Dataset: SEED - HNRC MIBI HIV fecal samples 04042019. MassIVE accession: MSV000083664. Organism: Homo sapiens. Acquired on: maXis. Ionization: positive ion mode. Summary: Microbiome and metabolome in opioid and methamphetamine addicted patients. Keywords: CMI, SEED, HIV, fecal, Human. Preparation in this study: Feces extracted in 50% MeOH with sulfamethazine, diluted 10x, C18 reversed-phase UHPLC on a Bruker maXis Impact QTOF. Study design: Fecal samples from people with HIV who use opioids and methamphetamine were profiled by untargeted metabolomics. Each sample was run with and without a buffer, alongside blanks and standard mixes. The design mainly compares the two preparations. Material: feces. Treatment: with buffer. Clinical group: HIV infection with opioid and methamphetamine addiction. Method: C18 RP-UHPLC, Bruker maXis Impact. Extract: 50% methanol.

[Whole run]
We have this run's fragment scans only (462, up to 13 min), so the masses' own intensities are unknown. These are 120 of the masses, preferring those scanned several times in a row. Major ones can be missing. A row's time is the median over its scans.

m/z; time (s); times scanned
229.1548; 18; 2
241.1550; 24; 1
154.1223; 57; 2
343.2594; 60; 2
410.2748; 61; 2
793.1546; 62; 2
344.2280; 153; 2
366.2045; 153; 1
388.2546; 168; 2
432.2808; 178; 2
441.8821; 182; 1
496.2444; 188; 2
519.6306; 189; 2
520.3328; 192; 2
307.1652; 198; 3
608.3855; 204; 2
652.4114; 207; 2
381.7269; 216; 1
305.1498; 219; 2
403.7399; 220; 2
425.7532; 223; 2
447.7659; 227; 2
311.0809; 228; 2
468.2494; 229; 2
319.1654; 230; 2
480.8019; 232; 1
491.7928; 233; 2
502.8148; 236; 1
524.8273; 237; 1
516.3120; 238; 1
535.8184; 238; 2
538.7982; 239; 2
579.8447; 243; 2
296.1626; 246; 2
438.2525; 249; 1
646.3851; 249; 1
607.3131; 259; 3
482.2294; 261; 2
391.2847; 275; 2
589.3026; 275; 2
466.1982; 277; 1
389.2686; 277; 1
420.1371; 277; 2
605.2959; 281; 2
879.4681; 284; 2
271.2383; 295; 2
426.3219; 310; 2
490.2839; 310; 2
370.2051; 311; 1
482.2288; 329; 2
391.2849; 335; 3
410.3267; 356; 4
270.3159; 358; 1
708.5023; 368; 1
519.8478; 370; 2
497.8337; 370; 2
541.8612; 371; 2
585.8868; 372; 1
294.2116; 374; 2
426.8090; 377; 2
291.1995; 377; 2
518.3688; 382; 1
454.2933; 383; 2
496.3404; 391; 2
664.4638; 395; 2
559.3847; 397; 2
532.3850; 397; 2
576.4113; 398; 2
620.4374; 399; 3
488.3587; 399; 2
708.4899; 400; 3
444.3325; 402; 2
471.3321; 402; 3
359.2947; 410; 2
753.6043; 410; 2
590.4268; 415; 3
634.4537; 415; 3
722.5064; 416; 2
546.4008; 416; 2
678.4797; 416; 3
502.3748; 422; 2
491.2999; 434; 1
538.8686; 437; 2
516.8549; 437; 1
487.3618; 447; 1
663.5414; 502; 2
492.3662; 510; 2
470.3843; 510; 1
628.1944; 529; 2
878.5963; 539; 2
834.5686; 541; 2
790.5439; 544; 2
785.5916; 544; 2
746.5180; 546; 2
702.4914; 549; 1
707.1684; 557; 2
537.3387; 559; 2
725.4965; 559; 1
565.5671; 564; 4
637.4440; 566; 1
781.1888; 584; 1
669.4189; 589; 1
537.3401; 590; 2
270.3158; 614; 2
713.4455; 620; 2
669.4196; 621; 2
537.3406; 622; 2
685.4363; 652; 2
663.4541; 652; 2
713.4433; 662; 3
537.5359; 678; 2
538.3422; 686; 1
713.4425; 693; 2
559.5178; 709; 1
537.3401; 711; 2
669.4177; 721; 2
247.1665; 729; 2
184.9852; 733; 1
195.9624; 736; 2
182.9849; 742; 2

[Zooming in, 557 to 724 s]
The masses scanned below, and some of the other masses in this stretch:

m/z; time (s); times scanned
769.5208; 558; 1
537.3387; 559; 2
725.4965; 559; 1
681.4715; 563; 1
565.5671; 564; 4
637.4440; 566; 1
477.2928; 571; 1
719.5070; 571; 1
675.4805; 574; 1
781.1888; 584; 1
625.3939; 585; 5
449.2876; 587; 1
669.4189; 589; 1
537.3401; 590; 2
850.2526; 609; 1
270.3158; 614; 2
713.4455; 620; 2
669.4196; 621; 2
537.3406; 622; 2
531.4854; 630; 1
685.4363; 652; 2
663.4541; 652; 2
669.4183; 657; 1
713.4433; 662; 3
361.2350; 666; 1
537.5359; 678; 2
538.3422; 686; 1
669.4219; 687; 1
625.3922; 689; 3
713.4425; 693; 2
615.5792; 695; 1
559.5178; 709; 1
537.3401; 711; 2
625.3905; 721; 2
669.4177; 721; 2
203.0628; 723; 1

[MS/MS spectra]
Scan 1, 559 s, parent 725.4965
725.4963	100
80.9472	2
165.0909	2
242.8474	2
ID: Tentative composition C39H74KO9+. Another ion of the same compound would help confirm this.

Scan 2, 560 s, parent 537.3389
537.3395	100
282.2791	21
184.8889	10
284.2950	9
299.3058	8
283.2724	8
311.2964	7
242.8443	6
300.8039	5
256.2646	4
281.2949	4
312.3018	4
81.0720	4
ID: Tentative composition C28H50NaO8+. Another ion of the same compound would help confirm this.

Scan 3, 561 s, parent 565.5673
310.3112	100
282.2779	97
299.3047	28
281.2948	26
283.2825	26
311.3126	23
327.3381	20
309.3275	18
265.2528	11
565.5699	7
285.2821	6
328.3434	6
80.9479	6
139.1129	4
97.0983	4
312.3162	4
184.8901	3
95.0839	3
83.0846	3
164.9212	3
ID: Likely N-[2-(hexadecanoylamino)ethyl]octadecanamide, CCCCCCCCCCCCCCCCCC(=O)NCCNC(=O)CCCCCCCCCCCCCCC or a close isomer (C36H72N2O2, [M+H]+). Class: Fatty Acyls.
Annotated peaks: m/z 265.2528 C18H33O+; m/z 281.2948 C18H37N2+; m/z 282.2779 C18H36NO+; m/z 299.3047 C18H39N2O+; m/z 310.3112 C20H40NO+; m/z 565.5699 C36H73N2O2+ precursor

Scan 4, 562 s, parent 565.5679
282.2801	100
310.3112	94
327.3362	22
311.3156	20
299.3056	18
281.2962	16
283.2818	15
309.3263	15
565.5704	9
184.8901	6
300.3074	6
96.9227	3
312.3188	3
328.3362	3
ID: Tentative composition C36H73N2O2+. This spectrum alone may not be enough to confirm it.

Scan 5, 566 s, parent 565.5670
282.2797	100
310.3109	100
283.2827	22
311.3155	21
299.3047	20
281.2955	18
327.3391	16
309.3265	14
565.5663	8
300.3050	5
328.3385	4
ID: Likely N-[2-(hexadecanoylamino)ethyl]octadecanamide, CCCCCCCCCCCCCCCCCC(=O)NCCNC(=O)CCCCCCCCCCCCCCC or a close isomer (C36H72N2O2, [M+H]+). Class: Fatty Acyls.
Annotated peaks: m/z 281.2955 C18H37N2+; m/z 282.2797 C18H36NO+; m/z 299.3047 C18H39N2O+; m/z 309.3265 C20H41N2+; m/z 310.3109 C20H40NO+; m/z 565.5663 C36H73N2O2+ precursor

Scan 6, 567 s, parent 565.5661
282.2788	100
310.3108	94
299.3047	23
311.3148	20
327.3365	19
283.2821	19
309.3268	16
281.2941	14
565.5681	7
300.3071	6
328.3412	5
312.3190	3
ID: Likely N-[2-(hexadecanoylamino)ethyl]octadecanamide, CCCCCCCCCCCCCCCCCC(=O)NCCNC(=O)CCCCCCCCCCCCCCC or a close isomer (C36H72N2O2, [M+H]+). Class: Fatty Acyls.
Annotated peaks: m/z 281.2941 C18H37N2+; m/z 282.2788 C18H36NO+; m/z 299.3047 C18H39N2O+; m/z 309.3268 C20H41N2+; m/z 310.3108 C20H40NO+; m/z 327.3365 C20H43N2O+; m/z 565.5681 C36H73N2O2+ precursor

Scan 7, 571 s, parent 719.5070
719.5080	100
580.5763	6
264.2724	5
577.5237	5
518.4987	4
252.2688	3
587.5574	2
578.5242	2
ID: Ion formula C40H72NaO9+; adduct and structure open. Another ion of the same compound would help confirm this.

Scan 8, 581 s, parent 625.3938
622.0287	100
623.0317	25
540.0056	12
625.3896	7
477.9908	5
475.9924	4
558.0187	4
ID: Tentative composition C34H57O10+. This spectrum alone may not be enough to confirm it. Some main peaks are unassigned, so the spectrum may be mixed.

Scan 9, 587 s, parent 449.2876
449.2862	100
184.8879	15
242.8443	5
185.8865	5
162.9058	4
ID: Ion formula C24H42NaO6+; adduct and structure open. Another ion of the same compound would help confirm this.

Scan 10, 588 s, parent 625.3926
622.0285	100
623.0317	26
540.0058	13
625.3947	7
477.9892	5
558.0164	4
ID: Tentative composition C32H58NaO10+. Another ion of the same compound would help confirm this. Some main peaks are unassigned, so the spectrum may be mixed.

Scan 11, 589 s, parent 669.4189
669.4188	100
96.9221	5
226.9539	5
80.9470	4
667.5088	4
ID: Tentative composition C34H62NaO11+. Another ion of the same compound would help confirm this.

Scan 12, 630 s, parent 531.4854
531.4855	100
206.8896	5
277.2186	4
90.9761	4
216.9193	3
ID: Ion formula C32H64N2NaO2+; adduct and structure open. Another ion of the same compound would help confirm this.

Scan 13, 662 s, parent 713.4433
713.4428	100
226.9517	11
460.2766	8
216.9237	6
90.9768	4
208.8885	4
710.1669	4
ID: Tentative composition C37H62N4NaO8+. This scan alone may not settle the call.

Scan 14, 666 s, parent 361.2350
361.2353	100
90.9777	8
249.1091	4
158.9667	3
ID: Tentative composition C20H34NaO4+. This scan alone may not settle the call.

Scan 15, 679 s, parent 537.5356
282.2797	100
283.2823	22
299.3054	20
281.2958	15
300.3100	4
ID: Tentatively N-[2-(hexadecanoylamino)ethyl]hexadecanamide, CCCCCCCCCCCCCCCC(=O)NCCNC(=O)CCCCCCCCCCCCCCC or a related isomer (C34H68N2O2, [M+H]+). Class: Fatty Acyls.
Annotated peaks: m/z 281.2958 C18H37N2+; m/z 282.2797 C18H36NO+; m/z 299.3054 C18H39N2O+

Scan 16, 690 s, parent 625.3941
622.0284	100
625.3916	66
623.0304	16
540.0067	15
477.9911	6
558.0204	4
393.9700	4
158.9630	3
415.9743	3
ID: Ion formula C32H58NaO10+; adduct and structure open. Another ion of the same compound would help confirm this. Some main peaks are unassigned, so the spectrum may be mixed.

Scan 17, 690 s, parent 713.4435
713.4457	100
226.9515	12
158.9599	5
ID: Tentative composition C36H66NaO12+. Another ion of the same compound would help confirm this.

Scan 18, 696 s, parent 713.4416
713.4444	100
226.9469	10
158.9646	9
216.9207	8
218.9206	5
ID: Tentative composition C36H66NaO12+. Another ion of the same compound would help confirm this.

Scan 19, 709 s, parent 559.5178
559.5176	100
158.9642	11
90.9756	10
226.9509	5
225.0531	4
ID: Reads as inorganic or metal-containing ion.

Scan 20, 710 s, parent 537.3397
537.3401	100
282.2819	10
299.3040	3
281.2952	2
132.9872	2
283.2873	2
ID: Tentative composition C30H49O8+. This scan alone may not settle the call.

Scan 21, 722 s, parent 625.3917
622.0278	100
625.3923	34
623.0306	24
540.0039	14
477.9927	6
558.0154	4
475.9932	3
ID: Ion formula C32H58NaO10+; adduct and structure open. Another ion of the same compound would help confirm this. Some main peaks are unassigned, so the spectrum may be mixed.

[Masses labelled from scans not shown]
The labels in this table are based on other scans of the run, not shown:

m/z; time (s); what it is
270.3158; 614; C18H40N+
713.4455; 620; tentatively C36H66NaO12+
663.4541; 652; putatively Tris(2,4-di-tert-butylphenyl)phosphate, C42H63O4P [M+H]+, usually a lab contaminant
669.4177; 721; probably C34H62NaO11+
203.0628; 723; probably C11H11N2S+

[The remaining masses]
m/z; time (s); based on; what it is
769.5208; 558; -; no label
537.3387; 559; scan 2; tentatively C28H50NaO8+
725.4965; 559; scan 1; tentatively C39H74KO9+
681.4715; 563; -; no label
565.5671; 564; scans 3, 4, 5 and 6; likely N-[2-(hexadecanoylamino)ethyl]octadecanamide or an isomer, C36H72N2O2 [M+H]+, usually a lab contaminant
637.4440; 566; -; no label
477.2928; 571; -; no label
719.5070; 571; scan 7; probably C40H72NaO9+
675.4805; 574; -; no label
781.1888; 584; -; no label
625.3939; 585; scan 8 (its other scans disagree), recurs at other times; tentatively C34H57O10+ (the spectrum may be mixed) (perhaps background, or a peak's tail)
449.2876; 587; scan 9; probably C24H42NaO6+
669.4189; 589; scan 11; tentatively C34H62NaO11+
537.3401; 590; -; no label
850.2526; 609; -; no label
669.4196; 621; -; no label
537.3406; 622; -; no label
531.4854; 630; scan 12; probably C32H64N2NaO2+
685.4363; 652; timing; probably [M+Na]+ of the molecule that gives 663.4541 (putatively Tris(2,4-di-tert-butylphenyl)phosphate), usually a lab contaminant
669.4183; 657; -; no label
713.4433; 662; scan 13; tentatively C37H62N4NaO8+
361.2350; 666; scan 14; tentatively C20H34NaO4+
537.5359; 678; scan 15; tentatively N-[2-(hexadecanoylamino)ethyl]hexadecanamide or an isomer, C34H68N2O2 [M+H]+, usually a lab contaminant
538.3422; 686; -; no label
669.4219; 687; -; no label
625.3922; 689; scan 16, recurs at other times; probably C32H58NaO10+ (the spectrum may be mixed) (perhaps background, or a peak's tail)
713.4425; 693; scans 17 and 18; tentatively C36H66NaO12+
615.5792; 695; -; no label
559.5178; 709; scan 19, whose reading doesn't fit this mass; no label
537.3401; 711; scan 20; tentatively C30H49O8+
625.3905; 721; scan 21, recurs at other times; probably C32H58NaO10+ (the spectrum may be mixed) (perhaps background, or a peak's tail)

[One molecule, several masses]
- At 652 s, 2 masses probably come from one molecule, putatively Tris(2,4-di-tert-butylphenyl)phosphate (C42H63O4P), usually a lab contaminant: 663.4541 [M+H]+ and 685.4363 [M+Na]+.